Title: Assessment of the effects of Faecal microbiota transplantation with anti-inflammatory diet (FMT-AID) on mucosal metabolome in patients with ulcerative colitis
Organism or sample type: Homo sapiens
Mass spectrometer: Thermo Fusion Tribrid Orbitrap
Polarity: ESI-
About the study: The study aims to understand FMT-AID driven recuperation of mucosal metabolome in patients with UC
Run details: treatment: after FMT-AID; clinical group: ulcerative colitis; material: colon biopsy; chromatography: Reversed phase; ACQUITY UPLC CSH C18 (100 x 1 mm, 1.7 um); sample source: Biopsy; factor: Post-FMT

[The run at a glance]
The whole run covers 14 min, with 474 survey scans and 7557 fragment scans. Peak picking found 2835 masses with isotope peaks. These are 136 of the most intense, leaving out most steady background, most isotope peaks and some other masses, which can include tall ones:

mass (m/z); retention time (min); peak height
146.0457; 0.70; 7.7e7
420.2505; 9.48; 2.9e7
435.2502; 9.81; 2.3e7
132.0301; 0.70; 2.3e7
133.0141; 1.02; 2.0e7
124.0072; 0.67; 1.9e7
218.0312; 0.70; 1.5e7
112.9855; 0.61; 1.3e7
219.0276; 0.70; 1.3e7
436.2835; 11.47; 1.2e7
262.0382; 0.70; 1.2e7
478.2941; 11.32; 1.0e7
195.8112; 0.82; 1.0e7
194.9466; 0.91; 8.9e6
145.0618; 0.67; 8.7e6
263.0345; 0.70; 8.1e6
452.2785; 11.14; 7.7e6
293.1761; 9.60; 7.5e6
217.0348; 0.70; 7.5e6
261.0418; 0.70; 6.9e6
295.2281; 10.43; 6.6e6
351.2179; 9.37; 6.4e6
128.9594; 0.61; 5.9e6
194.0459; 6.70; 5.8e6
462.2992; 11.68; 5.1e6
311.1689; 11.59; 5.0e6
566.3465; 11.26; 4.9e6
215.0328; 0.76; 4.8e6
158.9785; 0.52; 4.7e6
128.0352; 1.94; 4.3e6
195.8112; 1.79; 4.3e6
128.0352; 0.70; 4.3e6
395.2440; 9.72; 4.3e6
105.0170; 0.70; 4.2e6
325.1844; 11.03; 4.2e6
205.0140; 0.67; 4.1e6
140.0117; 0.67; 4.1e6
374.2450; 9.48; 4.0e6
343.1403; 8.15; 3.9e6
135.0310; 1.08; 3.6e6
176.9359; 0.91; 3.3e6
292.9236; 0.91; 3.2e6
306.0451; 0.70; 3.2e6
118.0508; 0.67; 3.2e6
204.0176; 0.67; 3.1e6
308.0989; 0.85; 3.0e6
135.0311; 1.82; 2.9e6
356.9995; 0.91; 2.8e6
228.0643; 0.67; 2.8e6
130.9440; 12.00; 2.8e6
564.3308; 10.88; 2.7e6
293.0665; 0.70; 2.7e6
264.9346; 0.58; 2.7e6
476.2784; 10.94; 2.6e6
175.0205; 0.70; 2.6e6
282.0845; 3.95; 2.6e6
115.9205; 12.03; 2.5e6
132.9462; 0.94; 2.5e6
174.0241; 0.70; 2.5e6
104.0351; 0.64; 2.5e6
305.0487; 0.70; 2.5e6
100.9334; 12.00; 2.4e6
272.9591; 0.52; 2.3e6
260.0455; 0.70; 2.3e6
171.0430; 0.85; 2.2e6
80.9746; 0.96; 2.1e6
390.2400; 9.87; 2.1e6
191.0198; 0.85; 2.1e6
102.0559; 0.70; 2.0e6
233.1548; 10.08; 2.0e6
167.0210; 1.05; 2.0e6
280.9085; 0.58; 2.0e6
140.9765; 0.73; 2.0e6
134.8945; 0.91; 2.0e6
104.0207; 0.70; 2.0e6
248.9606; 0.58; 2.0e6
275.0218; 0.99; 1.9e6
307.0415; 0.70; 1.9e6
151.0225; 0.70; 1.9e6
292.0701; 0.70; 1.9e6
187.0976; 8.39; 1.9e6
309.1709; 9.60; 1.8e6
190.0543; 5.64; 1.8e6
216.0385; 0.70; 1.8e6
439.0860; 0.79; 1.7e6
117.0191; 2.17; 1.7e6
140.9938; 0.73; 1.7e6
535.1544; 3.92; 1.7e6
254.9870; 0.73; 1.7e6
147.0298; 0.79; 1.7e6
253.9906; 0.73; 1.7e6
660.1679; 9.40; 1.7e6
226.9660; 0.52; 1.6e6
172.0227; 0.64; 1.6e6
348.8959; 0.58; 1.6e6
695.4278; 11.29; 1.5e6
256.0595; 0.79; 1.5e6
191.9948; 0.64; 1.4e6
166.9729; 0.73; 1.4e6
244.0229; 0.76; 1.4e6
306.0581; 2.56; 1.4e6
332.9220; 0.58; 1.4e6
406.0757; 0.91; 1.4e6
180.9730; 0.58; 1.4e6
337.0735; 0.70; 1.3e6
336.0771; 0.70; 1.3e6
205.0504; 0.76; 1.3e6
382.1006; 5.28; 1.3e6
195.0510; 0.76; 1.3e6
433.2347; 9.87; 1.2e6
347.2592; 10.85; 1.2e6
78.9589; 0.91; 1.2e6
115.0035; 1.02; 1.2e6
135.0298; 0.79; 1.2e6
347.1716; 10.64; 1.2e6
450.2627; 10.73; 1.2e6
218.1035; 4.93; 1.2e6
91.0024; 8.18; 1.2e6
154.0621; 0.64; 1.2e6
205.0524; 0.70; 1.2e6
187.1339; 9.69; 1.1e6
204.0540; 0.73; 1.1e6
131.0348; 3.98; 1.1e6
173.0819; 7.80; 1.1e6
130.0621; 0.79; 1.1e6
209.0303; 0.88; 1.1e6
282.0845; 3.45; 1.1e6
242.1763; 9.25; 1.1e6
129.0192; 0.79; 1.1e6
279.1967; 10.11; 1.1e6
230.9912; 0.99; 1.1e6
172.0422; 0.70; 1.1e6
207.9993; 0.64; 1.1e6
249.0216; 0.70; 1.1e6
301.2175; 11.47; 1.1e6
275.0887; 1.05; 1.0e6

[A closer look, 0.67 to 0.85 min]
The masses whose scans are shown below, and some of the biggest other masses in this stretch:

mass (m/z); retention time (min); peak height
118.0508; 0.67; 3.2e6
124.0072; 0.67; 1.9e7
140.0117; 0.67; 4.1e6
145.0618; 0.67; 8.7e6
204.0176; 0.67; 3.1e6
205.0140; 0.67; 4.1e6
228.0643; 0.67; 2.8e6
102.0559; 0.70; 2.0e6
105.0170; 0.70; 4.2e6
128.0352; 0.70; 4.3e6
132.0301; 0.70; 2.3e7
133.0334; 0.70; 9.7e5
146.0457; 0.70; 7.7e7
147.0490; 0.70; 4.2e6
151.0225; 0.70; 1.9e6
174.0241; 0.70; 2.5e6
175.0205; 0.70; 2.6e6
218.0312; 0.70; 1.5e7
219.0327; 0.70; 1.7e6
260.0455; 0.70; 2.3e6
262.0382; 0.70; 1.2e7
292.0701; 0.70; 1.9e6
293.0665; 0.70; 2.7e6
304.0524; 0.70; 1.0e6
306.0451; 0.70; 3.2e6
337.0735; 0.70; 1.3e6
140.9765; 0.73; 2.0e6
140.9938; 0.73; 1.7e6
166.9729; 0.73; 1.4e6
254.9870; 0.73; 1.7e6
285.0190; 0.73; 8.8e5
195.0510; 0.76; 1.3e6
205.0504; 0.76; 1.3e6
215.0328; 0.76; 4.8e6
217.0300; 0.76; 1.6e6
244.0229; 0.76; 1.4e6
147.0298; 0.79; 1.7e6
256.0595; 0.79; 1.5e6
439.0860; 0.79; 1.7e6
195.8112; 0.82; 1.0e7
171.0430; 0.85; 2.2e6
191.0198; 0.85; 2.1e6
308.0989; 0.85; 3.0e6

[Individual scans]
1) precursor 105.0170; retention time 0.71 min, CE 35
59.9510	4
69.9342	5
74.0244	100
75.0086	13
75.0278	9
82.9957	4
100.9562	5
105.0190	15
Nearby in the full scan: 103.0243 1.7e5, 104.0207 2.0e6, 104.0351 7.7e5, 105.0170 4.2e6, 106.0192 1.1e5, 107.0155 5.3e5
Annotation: Tentative composition C3H5O4-. Some main peaks are unassigned, so the spectrum may be mixed.

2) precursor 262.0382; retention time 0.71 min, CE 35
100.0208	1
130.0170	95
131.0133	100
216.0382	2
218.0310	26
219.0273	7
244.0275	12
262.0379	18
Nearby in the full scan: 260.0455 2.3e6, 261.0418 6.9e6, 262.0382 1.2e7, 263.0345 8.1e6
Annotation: Likely metal adduct ion. Estimated probability 0.60.

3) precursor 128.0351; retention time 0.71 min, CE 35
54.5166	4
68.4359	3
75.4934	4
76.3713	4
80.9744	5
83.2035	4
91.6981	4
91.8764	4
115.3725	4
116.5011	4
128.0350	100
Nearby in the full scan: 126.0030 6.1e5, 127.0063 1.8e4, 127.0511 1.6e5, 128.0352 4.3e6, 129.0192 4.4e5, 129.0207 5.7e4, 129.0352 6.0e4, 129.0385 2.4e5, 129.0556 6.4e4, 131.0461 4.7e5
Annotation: Tentative composition C5H6NO3-. This ion alone may not settle the call.

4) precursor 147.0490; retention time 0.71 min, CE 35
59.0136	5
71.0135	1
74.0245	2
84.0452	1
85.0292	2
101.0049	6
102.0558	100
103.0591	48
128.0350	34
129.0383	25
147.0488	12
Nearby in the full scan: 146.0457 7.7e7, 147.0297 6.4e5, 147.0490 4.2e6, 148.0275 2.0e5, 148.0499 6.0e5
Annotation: Tentatively glutamic acid, NC(CCC(=O)O)C(=O)O (C5H9NO4, [M-H]-). What was isolated is the M+1 isotope of that ion. Estimated probability 0.66.

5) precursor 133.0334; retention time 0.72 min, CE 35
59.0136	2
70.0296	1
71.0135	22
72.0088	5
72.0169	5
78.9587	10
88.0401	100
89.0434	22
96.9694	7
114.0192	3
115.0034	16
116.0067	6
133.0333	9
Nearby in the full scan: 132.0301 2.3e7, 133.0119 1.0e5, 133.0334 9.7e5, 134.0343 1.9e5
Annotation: Likely Aspartic acid, NC(CC(=O)O)C(=O)O or a close isomer (C4H7NO4, [M-H]-). What was isolated is the M+1 isotope of that ion. Estimated probability 0.73.

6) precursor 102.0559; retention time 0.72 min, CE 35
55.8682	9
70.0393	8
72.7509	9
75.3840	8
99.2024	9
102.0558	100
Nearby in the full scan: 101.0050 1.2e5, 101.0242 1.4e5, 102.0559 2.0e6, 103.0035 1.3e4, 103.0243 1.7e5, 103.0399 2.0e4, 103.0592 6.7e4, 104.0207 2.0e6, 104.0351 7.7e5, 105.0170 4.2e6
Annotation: Composition C4H8NO2-; not identified further. May be an in-source fragment.

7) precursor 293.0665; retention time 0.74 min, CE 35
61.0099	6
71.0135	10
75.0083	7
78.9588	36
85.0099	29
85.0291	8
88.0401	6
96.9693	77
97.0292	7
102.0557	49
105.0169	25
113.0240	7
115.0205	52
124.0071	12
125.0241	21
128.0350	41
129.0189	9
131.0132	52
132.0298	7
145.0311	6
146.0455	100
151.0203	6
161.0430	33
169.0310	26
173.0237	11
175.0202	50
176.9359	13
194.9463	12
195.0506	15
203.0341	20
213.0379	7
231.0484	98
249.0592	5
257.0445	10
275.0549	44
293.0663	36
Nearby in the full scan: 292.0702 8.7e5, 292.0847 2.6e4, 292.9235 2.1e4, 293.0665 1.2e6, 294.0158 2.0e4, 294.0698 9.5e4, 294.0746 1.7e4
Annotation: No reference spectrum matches. No confident formula. Losses from the precursor: H2O to 275.0549, 2 H2O to 257.0445, C6H10O5 to 131.0132.

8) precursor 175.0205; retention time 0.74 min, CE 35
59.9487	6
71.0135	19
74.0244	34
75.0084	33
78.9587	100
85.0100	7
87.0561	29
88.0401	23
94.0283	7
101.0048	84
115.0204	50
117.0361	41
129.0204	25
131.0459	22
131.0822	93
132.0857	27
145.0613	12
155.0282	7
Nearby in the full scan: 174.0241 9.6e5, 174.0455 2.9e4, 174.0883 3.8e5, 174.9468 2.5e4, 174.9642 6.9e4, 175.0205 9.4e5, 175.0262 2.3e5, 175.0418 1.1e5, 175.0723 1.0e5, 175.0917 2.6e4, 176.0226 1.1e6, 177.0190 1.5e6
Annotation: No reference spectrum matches. No confident formula.

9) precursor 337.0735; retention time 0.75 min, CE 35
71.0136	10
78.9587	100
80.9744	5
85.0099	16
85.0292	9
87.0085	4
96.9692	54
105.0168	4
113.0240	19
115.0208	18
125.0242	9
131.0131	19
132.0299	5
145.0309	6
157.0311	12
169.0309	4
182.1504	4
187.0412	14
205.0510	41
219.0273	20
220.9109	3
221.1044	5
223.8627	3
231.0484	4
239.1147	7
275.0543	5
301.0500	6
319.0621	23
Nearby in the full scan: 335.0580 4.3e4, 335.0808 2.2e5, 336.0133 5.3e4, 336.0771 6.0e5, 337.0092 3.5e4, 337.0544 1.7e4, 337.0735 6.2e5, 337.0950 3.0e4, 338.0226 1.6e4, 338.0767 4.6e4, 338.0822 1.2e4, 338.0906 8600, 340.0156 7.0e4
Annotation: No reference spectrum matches. No confident formula. Losses from the precursor: H2O to 319.0621.

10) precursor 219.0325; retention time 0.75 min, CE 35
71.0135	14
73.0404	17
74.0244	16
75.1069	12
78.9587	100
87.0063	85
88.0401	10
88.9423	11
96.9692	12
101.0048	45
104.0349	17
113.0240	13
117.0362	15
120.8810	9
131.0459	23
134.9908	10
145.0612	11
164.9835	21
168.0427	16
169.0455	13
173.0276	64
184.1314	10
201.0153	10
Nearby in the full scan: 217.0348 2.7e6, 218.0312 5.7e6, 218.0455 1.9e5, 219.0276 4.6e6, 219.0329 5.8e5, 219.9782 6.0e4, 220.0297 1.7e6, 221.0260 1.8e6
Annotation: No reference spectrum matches. No confident formula. Losses from the precursor: CH2O2 to 173.0276. The spectrum may be mixed.

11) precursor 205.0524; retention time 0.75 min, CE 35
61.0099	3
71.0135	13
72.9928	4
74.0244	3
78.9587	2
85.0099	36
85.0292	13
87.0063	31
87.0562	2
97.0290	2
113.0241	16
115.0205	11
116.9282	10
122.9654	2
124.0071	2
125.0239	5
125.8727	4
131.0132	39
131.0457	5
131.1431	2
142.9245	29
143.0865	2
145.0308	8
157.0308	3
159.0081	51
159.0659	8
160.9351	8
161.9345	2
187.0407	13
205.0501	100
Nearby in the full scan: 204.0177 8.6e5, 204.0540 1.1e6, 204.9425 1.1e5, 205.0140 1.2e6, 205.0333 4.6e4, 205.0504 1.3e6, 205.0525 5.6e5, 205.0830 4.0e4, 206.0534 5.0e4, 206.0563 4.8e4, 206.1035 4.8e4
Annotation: Assigned ions: 113.0241 C5H5O3-, 85.0292 C4H5O2-, 71.0135 C3H3O2-. Tentative composition C11H9O4-. The spectrum may be mixed.

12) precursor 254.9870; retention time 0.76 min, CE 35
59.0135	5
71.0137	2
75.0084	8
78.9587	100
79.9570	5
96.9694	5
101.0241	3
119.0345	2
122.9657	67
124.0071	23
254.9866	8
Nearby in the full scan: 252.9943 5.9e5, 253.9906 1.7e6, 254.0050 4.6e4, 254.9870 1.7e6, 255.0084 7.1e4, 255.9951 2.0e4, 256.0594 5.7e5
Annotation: Likely inorganic or metal-containing ion. Estimated probability 0.80.

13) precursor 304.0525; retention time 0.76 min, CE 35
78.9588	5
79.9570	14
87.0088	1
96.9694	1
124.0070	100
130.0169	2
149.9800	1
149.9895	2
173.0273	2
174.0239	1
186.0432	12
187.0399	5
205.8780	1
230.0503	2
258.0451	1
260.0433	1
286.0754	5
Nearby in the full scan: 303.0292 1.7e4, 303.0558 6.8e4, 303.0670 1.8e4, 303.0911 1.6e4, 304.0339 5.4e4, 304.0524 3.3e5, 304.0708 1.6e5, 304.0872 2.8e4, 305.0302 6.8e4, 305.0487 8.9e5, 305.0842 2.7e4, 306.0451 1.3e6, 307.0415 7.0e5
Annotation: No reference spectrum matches. Candidate ion formulas, none certain: C11H15ClN3O3S-, score 0.18; C10H15N3O4PS-, score 0.11.

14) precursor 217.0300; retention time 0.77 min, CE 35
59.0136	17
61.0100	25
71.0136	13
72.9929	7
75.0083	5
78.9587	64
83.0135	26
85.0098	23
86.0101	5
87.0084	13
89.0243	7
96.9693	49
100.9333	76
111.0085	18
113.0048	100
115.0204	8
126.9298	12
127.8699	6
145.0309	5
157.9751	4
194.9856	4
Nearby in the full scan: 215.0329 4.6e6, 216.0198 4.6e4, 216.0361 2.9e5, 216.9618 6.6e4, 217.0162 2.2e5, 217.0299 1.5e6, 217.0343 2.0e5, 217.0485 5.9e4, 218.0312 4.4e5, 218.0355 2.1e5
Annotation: Tentative composition C5H12O7P-. What was isolated is the M+2 isotope of that ion.

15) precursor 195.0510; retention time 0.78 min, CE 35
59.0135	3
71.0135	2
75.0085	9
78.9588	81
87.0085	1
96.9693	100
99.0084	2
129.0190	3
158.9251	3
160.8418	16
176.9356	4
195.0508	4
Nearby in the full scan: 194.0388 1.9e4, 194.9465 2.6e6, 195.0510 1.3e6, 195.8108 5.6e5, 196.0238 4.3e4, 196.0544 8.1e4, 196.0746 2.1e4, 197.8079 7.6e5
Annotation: Composition C6H11O7-; not identified further. A better scan would help confirm this. Some main peaks are unassigned, so the spectrum may be mixed. The spectrum may be mixed.

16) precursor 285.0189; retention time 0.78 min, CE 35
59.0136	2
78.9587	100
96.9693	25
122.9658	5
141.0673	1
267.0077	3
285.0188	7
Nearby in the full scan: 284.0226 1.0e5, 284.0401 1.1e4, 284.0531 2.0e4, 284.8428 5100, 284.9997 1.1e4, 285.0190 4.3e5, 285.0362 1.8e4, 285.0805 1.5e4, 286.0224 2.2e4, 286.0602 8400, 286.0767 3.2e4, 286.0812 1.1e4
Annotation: Likely inorganic or metal-containing ion. Estimated probability 0.80.

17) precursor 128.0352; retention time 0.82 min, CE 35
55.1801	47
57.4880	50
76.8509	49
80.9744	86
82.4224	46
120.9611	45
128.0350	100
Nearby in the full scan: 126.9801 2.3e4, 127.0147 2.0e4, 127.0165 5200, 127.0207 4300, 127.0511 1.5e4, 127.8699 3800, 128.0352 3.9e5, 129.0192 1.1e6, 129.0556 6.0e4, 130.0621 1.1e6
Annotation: Composition C5H6NO3-; not identified further. This ion alone may not settle the call. Some main peaks are unassigned, so the spectrum may be mixed.

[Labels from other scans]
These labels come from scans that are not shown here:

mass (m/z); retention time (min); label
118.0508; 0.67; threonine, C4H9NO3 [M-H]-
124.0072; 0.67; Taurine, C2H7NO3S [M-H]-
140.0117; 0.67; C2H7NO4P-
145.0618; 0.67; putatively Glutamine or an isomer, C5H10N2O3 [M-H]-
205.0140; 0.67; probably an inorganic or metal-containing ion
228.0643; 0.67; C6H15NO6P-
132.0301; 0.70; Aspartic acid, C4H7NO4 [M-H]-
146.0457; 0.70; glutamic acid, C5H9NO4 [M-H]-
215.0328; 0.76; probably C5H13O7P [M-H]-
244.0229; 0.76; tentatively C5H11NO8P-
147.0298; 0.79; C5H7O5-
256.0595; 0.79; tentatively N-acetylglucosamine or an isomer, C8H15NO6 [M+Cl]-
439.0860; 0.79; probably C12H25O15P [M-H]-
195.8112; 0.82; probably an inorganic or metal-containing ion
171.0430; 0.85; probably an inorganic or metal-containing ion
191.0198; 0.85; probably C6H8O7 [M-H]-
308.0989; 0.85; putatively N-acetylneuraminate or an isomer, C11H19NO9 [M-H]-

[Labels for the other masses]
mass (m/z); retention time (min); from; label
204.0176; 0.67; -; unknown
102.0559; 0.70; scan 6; probably C4H8NO2-
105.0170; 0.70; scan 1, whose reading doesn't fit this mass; unknown
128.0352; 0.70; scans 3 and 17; tentatively C5H6NO3-
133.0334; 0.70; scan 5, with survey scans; probably an isotope peak of 132.0301
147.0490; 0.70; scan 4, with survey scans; probably an isotope peak of 146.0457
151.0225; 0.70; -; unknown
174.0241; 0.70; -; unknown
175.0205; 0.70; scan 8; unknown
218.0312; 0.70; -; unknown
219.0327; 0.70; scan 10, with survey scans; probably an isotope peak of 217.0348
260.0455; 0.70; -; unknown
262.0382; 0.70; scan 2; probably a metal adduct ion
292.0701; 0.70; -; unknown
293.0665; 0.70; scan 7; unknown
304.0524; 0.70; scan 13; unknown
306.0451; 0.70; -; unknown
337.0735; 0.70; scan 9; unknown
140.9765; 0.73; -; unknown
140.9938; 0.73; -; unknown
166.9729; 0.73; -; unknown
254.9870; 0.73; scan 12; probably an inorganic or metal-containing ion
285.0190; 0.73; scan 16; probably an inorganic or metal-containing ion
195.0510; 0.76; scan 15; probably C6H11O7- (the spectrum may be mixed)
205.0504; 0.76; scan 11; tentatively C11H9O4- (the spectrum may be mixed)
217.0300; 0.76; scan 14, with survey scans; probably an isotope peak of 215.0328